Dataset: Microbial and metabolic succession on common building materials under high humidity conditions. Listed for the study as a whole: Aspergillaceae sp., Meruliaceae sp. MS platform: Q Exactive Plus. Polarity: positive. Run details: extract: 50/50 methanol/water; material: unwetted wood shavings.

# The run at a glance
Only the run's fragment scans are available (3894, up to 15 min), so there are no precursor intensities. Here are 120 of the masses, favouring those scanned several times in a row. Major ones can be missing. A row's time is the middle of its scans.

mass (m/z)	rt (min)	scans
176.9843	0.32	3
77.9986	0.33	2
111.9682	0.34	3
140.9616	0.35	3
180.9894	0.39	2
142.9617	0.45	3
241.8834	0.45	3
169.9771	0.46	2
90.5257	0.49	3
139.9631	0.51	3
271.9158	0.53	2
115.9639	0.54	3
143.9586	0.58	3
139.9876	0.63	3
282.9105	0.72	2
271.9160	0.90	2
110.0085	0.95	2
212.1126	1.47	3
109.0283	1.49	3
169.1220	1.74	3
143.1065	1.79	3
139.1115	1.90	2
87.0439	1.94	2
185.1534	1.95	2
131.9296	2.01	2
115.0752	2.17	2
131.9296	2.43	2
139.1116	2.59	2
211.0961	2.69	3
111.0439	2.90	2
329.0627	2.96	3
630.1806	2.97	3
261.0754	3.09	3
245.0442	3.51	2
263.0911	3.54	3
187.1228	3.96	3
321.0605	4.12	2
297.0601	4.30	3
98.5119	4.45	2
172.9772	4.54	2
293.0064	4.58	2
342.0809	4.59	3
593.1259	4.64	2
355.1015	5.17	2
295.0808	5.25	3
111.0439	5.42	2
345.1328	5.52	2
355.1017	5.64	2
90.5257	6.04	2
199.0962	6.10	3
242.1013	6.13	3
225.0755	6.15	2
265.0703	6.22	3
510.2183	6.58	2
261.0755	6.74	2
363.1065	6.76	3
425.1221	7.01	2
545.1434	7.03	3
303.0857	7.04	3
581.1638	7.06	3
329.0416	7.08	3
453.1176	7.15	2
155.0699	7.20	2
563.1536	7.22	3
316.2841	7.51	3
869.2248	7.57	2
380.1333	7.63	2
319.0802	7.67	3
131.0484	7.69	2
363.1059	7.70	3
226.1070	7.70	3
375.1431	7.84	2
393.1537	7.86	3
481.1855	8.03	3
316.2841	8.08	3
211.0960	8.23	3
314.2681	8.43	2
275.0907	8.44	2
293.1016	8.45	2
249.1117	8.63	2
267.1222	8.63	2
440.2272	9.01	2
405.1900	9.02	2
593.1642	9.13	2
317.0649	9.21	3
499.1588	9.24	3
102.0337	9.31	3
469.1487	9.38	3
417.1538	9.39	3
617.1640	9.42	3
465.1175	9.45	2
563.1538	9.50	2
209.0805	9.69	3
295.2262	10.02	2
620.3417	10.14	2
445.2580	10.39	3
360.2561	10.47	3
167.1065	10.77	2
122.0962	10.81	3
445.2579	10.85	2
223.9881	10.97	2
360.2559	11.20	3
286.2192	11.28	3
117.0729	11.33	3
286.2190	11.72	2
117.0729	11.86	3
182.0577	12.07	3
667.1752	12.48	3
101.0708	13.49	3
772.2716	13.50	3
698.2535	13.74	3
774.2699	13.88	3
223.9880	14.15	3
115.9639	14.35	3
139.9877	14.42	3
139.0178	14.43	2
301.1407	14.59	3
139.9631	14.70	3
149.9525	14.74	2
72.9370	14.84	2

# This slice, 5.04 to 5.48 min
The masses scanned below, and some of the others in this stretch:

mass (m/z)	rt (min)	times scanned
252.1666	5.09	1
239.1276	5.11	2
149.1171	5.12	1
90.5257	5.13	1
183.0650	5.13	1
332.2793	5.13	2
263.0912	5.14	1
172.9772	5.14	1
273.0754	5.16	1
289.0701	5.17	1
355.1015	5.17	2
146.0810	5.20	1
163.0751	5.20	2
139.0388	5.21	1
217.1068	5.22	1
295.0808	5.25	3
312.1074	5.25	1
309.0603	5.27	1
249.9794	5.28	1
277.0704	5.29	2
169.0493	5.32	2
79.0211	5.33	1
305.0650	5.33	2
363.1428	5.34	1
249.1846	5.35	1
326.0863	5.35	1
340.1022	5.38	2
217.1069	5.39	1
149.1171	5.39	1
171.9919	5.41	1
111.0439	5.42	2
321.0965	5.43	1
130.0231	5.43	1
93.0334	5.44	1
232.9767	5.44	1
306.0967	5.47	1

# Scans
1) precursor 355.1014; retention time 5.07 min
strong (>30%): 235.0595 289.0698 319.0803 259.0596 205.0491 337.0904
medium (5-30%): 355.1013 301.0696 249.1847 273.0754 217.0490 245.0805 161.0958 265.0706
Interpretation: Tentatively Biflorin, Cc1cc(=O)c2c(O)c(C3OC(CO)C(O)C(O)C3O)c(O)cc2o1 or a related isomer (C16H18O9, [M+H]+).
Annotated peaks:
- 161.0958 C11H13O+ (C5H6O8 lost)
- 205.0491 C11H9O4+ (C5H10O5 lost)
- 217.0490 C12H9O4+ (C4H10O5 lost)
- 235.0595 C12H11O5+ (C4H8O4 lost)
- 245.0805 C14H13O4+ (C2H6O5 lost)
- 259.0596 C14H11O5+
- 265.0706 C13H13O6+ (C3H6O3 lost)
- 273.0754 C15H13O5+
- 289.0698 C15H13O6+
- 301.0696 C16H13O6+ (3 H2O lost)
- 319.0803 C16H15O7+ (2 H2O lost)
- 337.0904 C16H17O8+ (H2O lost)
- 355.1013 C16H19O9+ precursor
Ranked candidates for C16H18O9 [M+H]+:
- Biflorin, Cc1cc(=O)c2c(O)c(C3OC(CO)C(O)C(O)C3O)c(O)cc2o1 20%
- Isobiflorin, Cc1cc(=O)c2c(O)cc(O)c(C3OC(CO)C(O)C(O)C3O)c2o1 20%
- something else 60%

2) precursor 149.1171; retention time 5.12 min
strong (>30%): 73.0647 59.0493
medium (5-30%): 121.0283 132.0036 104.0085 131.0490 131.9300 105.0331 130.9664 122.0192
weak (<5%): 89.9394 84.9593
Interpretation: Likely formula C7H16O3 ([M+H]+, ion C7H17O3+). Likely class: Organooxygen compounds.
Annotated peaks:
- 59.0493 C3H7O+ (C4H10O2 lost)
- 73.0647 C4H9O+ (C3H8O2 lost)

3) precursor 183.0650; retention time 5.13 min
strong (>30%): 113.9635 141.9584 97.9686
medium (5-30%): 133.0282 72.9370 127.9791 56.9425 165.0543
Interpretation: Likely formula C9H10O4 ([M+H]+, ion C9H11O4+). Some main peaks are unassigned, so the spectrum may be mixed.

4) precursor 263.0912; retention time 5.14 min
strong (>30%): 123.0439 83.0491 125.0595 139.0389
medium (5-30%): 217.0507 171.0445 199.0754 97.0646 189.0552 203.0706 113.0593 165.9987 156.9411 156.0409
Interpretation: Likely formula C14H14O5 ([M+H]+, ion C14H15O5+). Likely class: Benzene and substituted derivatives.
Annotated peaks:
- 83.0491 C5H7O+ (C9H8O4 lost)
- 97.0646 C6H9O+ (C8H6O4 lost)
- 113.0593 C6H9O2+ (C8H6O3 lost)
- 123.0439 C7H7O2+ (C7H8O3 lost)
- 125.0595 C7H9O2+ (C7H6O3 lost)
- 139.0389 C7H7O3+ (C7H8O2 lost)
- 171.0445 C11H7O2+ (C3H8O3 lost)
- 189.0552 C11H9O3+ (C3H6O2 lost)
- 199.0754 C13H11O2+ (CH2O2 + H2O lost)
- 203.0706 C12H11O3+ (C2H4O2 lost)
Ranked candidates for C14H14O5 [M+H]+:
- violaceol i, Cc1cc(O)c(O)c(Oc2cc(C)cc(O)c2O)c1 19%
- violaceol-II, Cc1cc(O)c(Oc2cc(C)cc(O)c2O)c(O)c1 14%
- something else 67%

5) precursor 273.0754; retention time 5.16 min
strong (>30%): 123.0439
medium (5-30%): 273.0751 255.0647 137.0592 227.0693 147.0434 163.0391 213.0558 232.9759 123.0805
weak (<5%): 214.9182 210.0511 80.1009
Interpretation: Likely formula C15H12O5 ([M+H]+, ion C15H13O5+).
Annotated peaks:
- 123.0439 C7H7O2+ (C8H6O3 lost)
- 137.0592 C8H9O2+ (C7H4O3 lost)
- 147.0434 C9H7O2+ (C6H6O3 lost)
- 163.0391 C9H7O3+ (C6H6O2 lost)
- 227.0693 C14H11O3+ (CH2O2 lost)
- 255.0647 C15H11O4+ (H2O lost)
- 273.0751 C15H13O5+ precursor

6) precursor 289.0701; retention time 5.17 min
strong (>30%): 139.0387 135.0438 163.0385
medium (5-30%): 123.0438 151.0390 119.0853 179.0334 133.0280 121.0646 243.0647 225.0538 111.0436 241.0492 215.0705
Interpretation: Likely formula C15H12O6 ([M+H]+, ion C15H13O6+).
Annotated peaks:
- 111.0436 C6H7O2+ (C9H6O4 lost)
- 121.0646 C8H9O+ (C7H4O5 lost)
- 123.0438 C7H7O2+ (C8H6O4 lost)
- 133.0280 C8H5O2+ (C7H8O4 lost)
- 135.0438 C8H7O2+ (C7H6O4 lost)
- 139.0387 C7H7O3+ (C8H6O3 lost)
- 151.0390 C8H7O3+ (C7H6O3 lost)
- 163.0385 C9H7O3+ (C6H6O3 lost)
- 179.0334 C9H7O4+ (C6H6O2 lost)
- 215.0705 C13H11O3+ (C2H2O3 lost)
- 225.0538 C14H9O3+ (CH2O2 + H2O lost)
- 241.0492 C14H9O4+ (CH4O2 lost)
- 243.0647 C14H11O4+ (CH2O2 lost)
Ranked candidates for C15H12O6 [M+H]+:
- O=C1c2cc(O)c(O)cc2OCC1c1ccc(O)c(O)c1 (in silico) 6%
- O=C1c2ccc(O)cc2OCC1c1cc(O)c(O)c(O)c1 5%
- O=C1c2cc(O)cc(O)c2OCC1c1ccc(O)c(O)c1 3%
- something else 86%

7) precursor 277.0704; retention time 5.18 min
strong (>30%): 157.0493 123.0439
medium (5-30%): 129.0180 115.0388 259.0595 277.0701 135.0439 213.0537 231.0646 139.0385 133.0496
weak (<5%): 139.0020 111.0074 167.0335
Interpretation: Likely formula C14H12O6 ([M+H]+, ion C14H13O6+).
Annotated peaks:
- 111.0074 C5H3O3+ (C9H10O3 lost)
- 115.0388 C5H7O3+ (C9H6O3 lost)
- 123.0439 C7H7O2+ (C7H6O4 lost)
- 129.0180 C5H5O4+ (C9H8O2 lost)
- 135.0439 C8H7O2+ (C6H6O4 lost)
- 139.0385 C7H7O3+ (C7H6O3 lost)
- 157.0493 C7H9O4+ (C7H4O2 lost)
- 167.0335 C8H7O4+ (C6H6O2 lost)
- 213.0537 C13H9O3+ (CH2O2 + H2O lost)
- 231.0646 C13H11O4+ (CH2O2 lost)
- 259.0595 C14H11O5+ (H2O lost)
- 277.0701 C14H13O6+ precursor

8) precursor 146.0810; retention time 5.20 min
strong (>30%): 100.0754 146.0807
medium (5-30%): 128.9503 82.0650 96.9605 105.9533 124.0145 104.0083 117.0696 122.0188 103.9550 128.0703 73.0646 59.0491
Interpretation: Likely formula C6H11NO3 ([M+H]+, ion C6H12NO3+). Likely class: Carboxylic acids and derivatives.
Annotated peaks:
- 59.0491 C3H7O+ (C3H5NO2 lost)
- 73.0646 C4H9O+ (C2H3NO2 lost)
- 82.0650 C5H8N+ (CH2O2 + H2O lost)
- 100.0754 C5H10NO+ (CH2O2 lost)
- 128.0703 C6H10NO2+ (H2O lost)
- 146.0807 C6H12NO3+ precursor

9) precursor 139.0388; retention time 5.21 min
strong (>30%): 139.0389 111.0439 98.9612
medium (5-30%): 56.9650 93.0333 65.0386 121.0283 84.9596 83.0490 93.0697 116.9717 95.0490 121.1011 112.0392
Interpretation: Composition C7H7O3+; not identified further.
Annotated peaks:
- 65.0386 C5H5+ (C2H2O3 lost)
- 83.0490 C5H7O+ (C2O2 lost)
- 93.0333 C6H5O+ (CH2O2 lost)
- 95.0490 C6H7O+ (CO2 lost)
- 111.0439 C6H7O2+ (CO lost)
- 121.0283 C7H5O2+ (H2O lost)
- 139.0389 C7H7O3+ precursor

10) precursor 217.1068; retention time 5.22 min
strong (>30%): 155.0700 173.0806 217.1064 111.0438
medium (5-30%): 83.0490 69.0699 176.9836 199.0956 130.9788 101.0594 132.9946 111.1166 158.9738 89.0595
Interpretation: Composition C10H17O5+; not identified further.
Annotated peaks:
- 69.0699 C5H9+ (C5H8O5 lost)
- 83.0490 C5H7O+ (C5H10O4 lost)
- 89.0595 C4H9O2+ (C6H8O3 lost)
- 101.0594 C5H9O2+ (C5H8O3 lost)
- 111.0438 C6H7O2+ (C4H10O3 lost)
- 111.1166 C8H15+ (C2H2O5 lost)
- 155.0700 C8H11O3+ (C2H6O2 lost)
- 173.0806 C8H13O4+ (C2H4O lost)
- 199.0956 C10H15O4+ (H2O lost)
- 217.1064 C10H17O5+ precursor

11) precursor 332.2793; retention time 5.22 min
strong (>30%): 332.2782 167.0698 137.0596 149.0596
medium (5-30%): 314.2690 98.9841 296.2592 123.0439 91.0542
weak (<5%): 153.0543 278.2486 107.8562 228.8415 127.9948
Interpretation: Formula only (level 4): C18H37NO4, [M+H]+.
Annotated peaks:
- 91.0542 C7H7+
- 123.0439 C7H7O2+
- 137.0596 C8H9O2+
- 314.2690 C18H36NO3+ (H2O lost)
- 332.2782 C18H38NO4+ precursor

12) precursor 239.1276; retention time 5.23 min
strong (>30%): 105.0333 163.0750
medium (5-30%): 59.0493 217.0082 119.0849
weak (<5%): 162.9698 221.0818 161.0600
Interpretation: Likely formula C13H18O4 ([M+H]+, ion C13H19O4+).
Annotated peaks:
- 59.0493 C3H7O+ (C10H12O3 lost)
- 105.0333 C7H5O+ (C6H14O3 lost)
- 119.0849 C9H11+ (C4H8O4 lost)
- 161.0600 C10H9O2+
- 163.0750 C10H11O2+ (C3H8O2 lost)
Ranked candidates for C13H18O4 [M+H]+:
- 2-[2-(2-methoxyethoxy)ethoxy]-1-phenylethanone, COCCOCCOCC(=O)c1ccccc1 14%
- 1-(2-hydroxypropoxy)propan-2-yl benzoate, CC(O)COCC(C)OC(=O)c1ccccc1 9%
- something else 77%

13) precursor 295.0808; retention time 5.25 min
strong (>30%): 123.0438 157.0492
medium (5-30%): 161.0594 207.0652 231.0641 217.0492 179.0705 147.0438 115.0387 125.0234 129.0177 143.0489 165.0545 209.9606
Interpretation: Composition C14H15O7+; not identified further.
Annotated peaks:
- 115.0387 C5H7O3+ (C9H8O4 lost)
- 123.0438 C7H7O2+ (C7H8O5 lost)
- 125.0234 C6H5O3+ (C8H10O4 lost)
- 129.0177 C5H5O4+ (C9H10O3 lost)
- 143.0489 C10H7O+ (C4H8O6 lost)
- 147.0438 C9H7O2+ (C5H8O5 lost)
- 157.0492 C7H9O4+ (C7H6O3 lost)
- 161.0594 C10H9O2+ (C4H6O5 lost)
- 165.0545 C9H9O3+ (C5H6O4 lost)
- 179.0705 C10H11O3+ (C4H4O4 lost)
- 207.0652 C11H11O4+ (C3H4O3 lost)
- 217.0492 C12H9O4+ (C2H6O3 lost)
- 231.0641 C13H11O4+ (CH2O2 + H2O lost)

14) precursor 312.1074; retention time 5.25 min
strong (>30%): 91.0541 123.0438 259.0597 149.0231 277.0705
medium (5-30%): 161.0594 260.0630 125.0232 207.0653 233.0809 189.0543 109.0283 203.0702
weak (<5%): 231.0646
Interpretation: Likely formula C14H14O7 ([M+NH4]+, ion C14H18NO7+).
Annotated peaks:
- 91.0541 C7H7+
- 109.0283 C6H5O2+
- 123.0438 C7H7O2+ (C7H11NO5 lost)
- 125.0232 C6H5O3+ (C8H13NO4 lost)
- 149.0231 C8H5O3+ (C6H13NO4 lost)
- 161.0594 C10H9O2+ (C4H9NO5 lost)
- 189.0543 C11H9O3+ (C3H9NO4 lost)
- 203.0702 C12H11O3+ (C2H7NO4 lost)
- 207.0653 C11H11O4+ (C3H7NO3 lost)
- 231.0646 C13H11O4+
- 233.0809 C13H13O4+ (CH5NO3 lost)
- 259.0597 C14H11O5+ (2 H2O + NH3 lost)
- 277.0705 C14H13O6+ (H2O + NH3 lost)

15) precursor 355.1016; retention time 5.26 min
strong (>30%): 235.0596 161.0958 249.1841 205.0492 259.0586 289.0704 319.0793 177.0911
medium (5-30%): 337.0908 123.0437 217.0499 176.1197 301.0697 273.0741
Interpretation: Likely formula C16H18O9 ([M+H]+, ion C16H19O9+).
Annotated peaks:
- 123.0437 C7H7O2+
- 161.0958 C11H13O+ (C5H6O8 lost)
- 176.1197 C12H16O+•
- 177.0911 C11H13O2+ (C5H6O7 lost)
- 205.0492 C11H9O4+ (C5H10O5 lost)
- 217.0499 C12H9O4+ (C4H10O5 lost)
- 235.0596 C12H11O5+ (C4H8O4 lost)
- 259.0586 C14H11O5+
- 289.0704 C15H13O6+
- 301.0697 C16H13O6+ (3 H2O lost)
- 337.0908 C16H17O8+ (H2O lost)
Ranked candidates for C16H18O9 [M+H]+:
- Biflorin, Cc1cc(=O)c2c(O)c(C3OC(CO)C(O)C(O)C3O)c(O)cc2o1 29%
- Isobiflorin, Cc1cc(=O)c2c(O)cc(O)c(C3OC(CO)C(O)C(O)C3O)c2o1 8%
- something else 63%

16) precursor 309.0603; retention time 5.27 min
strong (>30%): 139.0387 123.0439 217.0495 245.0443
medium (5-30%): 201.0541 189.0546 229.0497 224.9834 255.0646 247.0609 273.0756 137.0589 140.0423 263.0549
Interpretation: Composition C14H13O8+; not identified further.
Annotated peaks:
- 123.0439 C7H7O2+ (C7H6O6 lost)
- 137.0589 C8H9O2+ (C6H4O6 lost)
- 139.0387 C7H7O3+ (C7H6O5 lost)
- 189.0546 C11H9O3+ (C3H4O5 lost)
- 201.0541 C12H9O3+ (C2H4O5 lost)
- 217.0495 C12H9O4+ (C2H4O4 lost)
- 229.0497 C13H9O4+ (CH4O4 lost)
- 245.0443 C13H9O5+ (CH2O2 + H2O lost)
- 263.0549 C13H11O6+ (CH2O2 lost)

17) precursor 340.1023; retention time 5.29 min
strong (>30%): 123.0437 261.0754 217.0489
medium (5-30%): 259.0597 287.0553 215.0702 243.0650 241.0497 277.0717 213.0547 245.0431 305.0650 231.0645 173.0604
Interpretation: Likely formula C15H14O8 ([M+NH4]+, ion C15H18NO8+).
Annotated peaks:
- 123.0437 C7H7O2+
- 173.0604 C11H9O2+ (C4H9NO6 lost)
- 213.0547 C13H9O3+
- 215.0702 C13H11O3+ (C2H7NO5 lost)
- 217.0489 C12H9O4+ (C3H9NO4 lost)
- 231.0645 C13H11O4+ (C2H7NO4 lost)
- 241.0497 C14H9O4+
- 243.0650 C14H11O4+
- 245.0431 C13H9O5+
- 259.0597 C14H11O5+
- 261.0754 C14H13O5+ (CH5NO3 lost)
- 287.0553 C15H11O6+ (2 H2O + NH3 lost)
- 305.0650 C15H13O7+ (H2O + NH3 lost)

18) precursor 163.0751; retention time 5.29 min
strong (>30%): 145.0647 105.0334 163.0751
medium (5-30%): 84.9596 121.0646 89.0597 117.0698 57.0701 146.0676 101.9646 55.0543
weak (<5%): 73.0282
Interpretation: Composition C10H11O2+; not identified further. May be an in-source fragment.
Annotated peaks:
- 55.0543 C4H7+ (C6H4O2 lost)
- 73.0282 C3H5O2+ (C7H6 lost)
- 105.0334 C7H5O+ (C3H6O lost)
- 117.0698 C9H9+ (CH2O2 lost)
- 121.0646 C8H9O+ (C2H2O lost)
- 145.0647 C10H9O+ (H2O lost)
- 163.0751 C10H11O2+ precursor

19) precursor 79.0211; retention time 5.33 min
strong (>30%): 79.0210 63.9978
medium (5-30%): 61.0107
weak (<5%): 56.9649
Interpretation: [M+H]+ of C2H6OS: Dimethyl sulfoxide, C[S+](C)[O-].
Annotated peaks:
- 61.0107 C2H5S+ (H2O lost)
- 79.0210 C2H7OS+ precursor
Ranked candidates for C2H6OS [M+H]+:
- Dimethyl sulfoxide, C[S+](C)[O-] 90%
- something else 10%

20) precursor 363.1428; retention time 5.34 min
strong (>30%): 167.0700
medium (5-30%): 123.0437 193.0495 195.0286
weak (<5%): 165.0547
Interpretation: Likely formula C19H22O7 ([M+H]+, ion C19H23O7+).
Annotated peaks:
- 123.0437 C7H7O2+
- 165.0547 C9H9O3+ (C10H14O4 lost)
- 167.0700 C9H11O3+ (C10H12O4 lost)
- 193.0495 C10H9O4+ (C9H14O3 lost)
- 195.0286 C9H7O5+ (C10H16O2 lost)

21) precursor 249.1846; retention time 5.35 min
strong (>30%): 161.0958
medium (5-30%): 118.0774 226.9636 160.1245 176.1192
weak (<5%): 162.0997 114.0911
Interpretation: Composition C16H25O2+; not identified further. May be an in-source fragment.
Annotated peaks:
- 118.0774 C9H10+•
- 161.0958 C11H13O+ (C5H12O lost)

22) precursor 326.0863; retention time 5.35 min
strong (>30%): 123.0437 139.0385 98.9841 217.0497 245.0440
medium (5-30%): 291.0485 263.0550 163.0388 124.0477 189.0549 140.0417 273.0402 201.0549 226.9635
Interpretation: Best ion formula, uncertain: C14H16NO8+.
Annotated peaks:
- 123.0437 C7H7O2+
- 139.0385 C7H7O3+ (C7H9NO5 lost)
- 163.0388 C9H7O3+ (C5H9NO5 lost)
- 189.0549 C11H9O3+ (C3H7NO5 lost)
- 201.0549 C12H9O3+ (C2H7NO5 lost)
- 217.0497 C12H9O4+ (C2H7NO4 lost)
- 245.0440 C13H9O5+
- 263.0550 C13H11O6+ (CH5NO2 lost)
- 291.0485 C14H11O7+ (H2O + NH3 lost)

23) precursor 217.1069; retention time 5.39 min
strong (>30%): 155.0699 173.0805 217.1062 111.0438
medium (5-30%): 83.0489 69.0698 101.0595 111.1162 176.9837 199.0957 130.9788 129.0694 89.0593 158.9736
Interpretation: Composition C10H17O5+; not identified further.
Annotated peaks:
- 69.0698 C5H9+ (C5H8O5 lost)
- 83.0489 C5H7O+ (C5H10O4 lost)
- 89.0593 C4H9O2+ (C6H8O3 lost)
- 101.0595 C5H9O2+ (C5H8O3 lost)
- 111.0438 C6H7O2+ (C4H10O3 lost)
- 111.1162 C8H15+ (C2H2O5 lost)
- 155.0699 C8H11O3+ (C2H6O2 lost)
- 173.0805 C8H13O4+ (C2H4O lost)
- 199.0957 C10H15O4+ (H2O lost)
- 217.1062 C10H17O5+ precursor

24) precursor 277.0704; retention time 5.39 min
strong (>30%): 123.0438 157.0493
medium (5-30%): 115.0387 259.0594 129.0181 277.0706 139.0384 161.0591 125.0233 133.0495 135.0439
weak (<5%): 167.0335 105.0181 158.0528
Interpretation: Appears at about the same time as scan 14, and together they fit one molecule, C14H14O7, as [M+NH4]+ there and [M+H-H2O]+ here. That would make the ion C14H13O6+.
Annotated peaks:
- 105.0181 C3H5O4+ (C11H8O2 lost)
- 115.0387 C5H7O3+ (C9H6O3 lost)
- 123.0438 C7H7O2+ (C7H6O4 lost)
- 125.0233 C6H5O3+ (C8H8O3 lost)
- 129.0181 C5H5O4+ (C9H8O2 lost)
- 135.0439 C8H7O2+ (C6H6O4 lost)
- 139.0384 C7H7O3+ (C7H6O3 lost)
- 157.0493 C7H9O4+ (C7H4O2 lost)
- 161.0591 C10H9O2+ (C4H4O4 lost)
- 167.0335 C8H7O4+ (C6H6O2 lost)
- 259.0594 C14H11O5+ (H2O lost)
- 277.0706 C14H13O6+ precursor

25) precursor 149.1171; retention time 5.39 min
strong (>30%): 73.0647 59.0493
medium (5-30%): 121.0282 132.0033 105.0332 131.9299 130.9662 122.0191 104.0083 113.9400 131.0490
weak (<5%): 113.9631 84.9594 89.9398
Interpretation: Likely formula C7H16O3 ([M+H]+, ion C7H17O3+). Likely class: Organooxygen compounds.
Annotated peaks:
- 59.0493 C3H7O+ (C4H10O2 lost)
- 73.0647 C4H9O+ (C3H8O2 lost)

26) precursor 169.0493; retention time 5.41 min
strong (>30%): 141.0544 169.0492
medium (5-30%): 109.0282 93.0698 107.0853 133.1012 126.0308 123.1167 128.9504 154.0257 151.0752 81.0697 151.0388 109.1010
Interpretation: Likely formula C8H8O4 ([M+H]+, ion C8H9O4+).
Annotated peaks:
- 81.0697 C6H9+ (C2O4 lost)
- 109.0282 C6H5O2+ (C2H4O2 lost)
- 126.0308 C6H6O3+•
- 141.0544 C7H9O3+ (CO lost)
- 151.0388 C8H7O3+ (H2O lost)
- 154.0257 C7H6O4+•
- 169.0492 C8H9O4+ precursor
Ranked candidates for C8H8O4 [M+H]+:
- 2,6-Dimethoxyquinone, COC1=CC(=O)C=C(OC)C1=O 16%
- 2,5-Dimethoxy-1,4-benzoquinone, COC1=CC(=O)C(OC)=CC1=O 10%
- 4,5-dimethoxycyclohexa-3,5-diene-1,2-dione, COC1=CC(=O)C(=O)C=C1OC 4%
- 3,5-dimethoxycyclohexa-3,5-diene-1,2-dione, COC1=CC(=O)C(=O)C(OC)=C1 4%
- something else 66%

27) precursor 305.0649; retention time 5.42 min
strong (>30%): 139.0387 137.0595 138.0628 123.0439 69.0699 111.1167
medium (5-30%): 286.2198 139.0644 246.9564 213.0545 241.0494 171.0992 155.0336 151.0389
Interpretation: Likely formula C15H12O7 ([M+H]+, ion C15H13O7+).
Annotated peaks:
- 123.0439 C7H7O2+ (C8H6O5 lost)
- 137.0595 C8H9O2+ (C7H4O5 lost)
- 139.0387 C7H7O3+ (C8H6O4 lost)
- 151.0389 C8H7O3+ (C7H6O4 lost)
- 155.0336 C7H7O4+ (C8H6O3 lost)
- 213.0545 C13H9O3+ (C2H4O4 lost)
- 241.0494 C14H9O4+ (CH2O2 + H2O lost)

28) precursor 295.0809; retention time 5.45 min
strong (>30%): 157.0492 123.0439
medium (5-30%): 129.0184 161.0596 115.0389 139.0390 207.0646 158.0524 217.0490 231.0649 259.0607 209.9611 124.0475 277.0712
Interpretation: Composition C14H15O7+; not identified further.
Annotated peaks:
- 115.0389 C5H7O3+ (C9H8O4 lost)
- 123.0439 C7H7O2+ (C7H8O5 lost)
- 129.0184 C5H5O4+ (C9H10O3 lost)
- 139.0390 C7H7O3+ (C7H8O4 lost)
- 157.0492 C7H9O4+ (C7H6O3 lost)
- 161.0596 C10H9O2+ (C4H6O5 lost)
- 207.0646 C11H11O4+ (C3H4O3 lost)
- 217.0490 C12H9O4+ (C2H6O3 lost)
- 231.0649 C13H11O4+ (CH2O2 + H2O lost)
- 259.0607 C14H11O5+ (2 H2O lost)
- 277.0712 C14H13O6+ (H2O lost)

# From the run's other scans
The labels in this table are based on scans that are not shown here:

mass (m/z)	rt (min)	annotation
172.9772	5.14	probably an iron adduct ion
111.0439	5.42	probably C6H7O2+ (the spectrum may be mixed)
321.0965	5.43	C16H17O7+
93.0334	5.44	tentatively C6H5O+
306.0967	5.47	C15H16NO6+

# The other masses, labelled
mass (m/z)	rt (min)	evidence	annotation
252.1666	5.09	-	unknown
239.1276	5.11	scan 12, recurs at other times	probably C13H18O4 [M+H]+ (perhaps background, or a peak's tail)
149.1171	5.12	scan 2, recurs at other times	probably C7H16O3 [M+H]+ (perhaps background, or a peak's tail)
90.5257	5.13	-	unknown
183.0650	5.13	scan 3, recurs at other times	probably C9H10O4 [M+H]+ (the spectrum may be mixed) (perhaps background, or a peak's tail)
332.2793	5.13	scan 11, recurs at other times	probably C18H37NO4 [M+H]+ (perhaps background, or a peak's tail)
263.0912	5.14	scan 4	probably C14H14O5 [M+H]+
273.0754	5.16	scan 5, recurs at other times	probably C15H12O5 [M+H]+ (perhaps background, or a peak's tail)
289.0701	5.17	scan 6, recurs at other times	probably C15H12O6 [M+H]+ (perhaps background, or a peak's tail)
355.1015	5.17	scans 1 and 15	tentatively Biflorin or an isomer, C16H18O9 [M+H]+
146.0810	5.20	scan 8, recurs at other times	probably C6H11NO3 [M+H]+ (perhaps background, or a peak's tail)
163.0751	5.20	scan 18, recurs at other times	C10H11O2+ (perhaps background, or a peak's tail)
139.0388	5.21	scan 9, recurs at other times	C7H7O3+ (perhaps background, or a peak's tail)
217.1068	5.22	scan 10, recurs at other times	C10H17O5+ (perhaps background, or a peak's tail)
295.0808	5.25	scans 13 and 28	C14H15O7+
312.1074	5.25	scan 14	probably C14H14O7 [M+NH4]+
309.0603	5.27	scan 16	C14H13O8+
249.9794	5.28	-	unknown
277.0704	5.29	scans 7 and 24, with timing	probably [M+H-H2O]+ of the molecule that gives 312.1074 (C14H14O7)
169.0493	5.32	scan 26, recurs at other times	probably C8H8O4 [M+H]+ (perhaps background, or a peak's tail)
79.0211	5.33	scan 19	Dimethyl sulfoxide, C2H6OS [M+H]+, usually a lab contaminant
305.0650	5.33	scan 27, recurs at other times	probably C15H12O7 [M+H]+ (perhaps background, or a peak's tail)
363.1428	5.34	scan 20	probably C19H22O7 [M+H]+
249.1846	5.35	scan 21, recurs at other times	C16H25O2+ (perhaps background, or a peak's tail)
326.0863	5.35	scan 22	tentatively C14H16NO8+
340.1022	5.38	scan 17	probably C15H14O8 [M+NH4]+
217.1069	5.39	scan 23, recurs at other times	C10H17O5+ (perhaps background, or a peak's tail)
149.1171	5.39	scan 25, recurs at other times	probably C7H16O3 [M+H]+ (perhaps background, or a peak's tail)
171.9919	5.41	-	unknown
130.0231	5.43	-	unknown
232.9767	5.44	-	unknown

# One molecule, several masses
- At 5.25 min, 2 masses probably come from one molecule, C14H14O7: 312.1074 [M+NH4]+ and 277.0704 [M+H-H2O]+.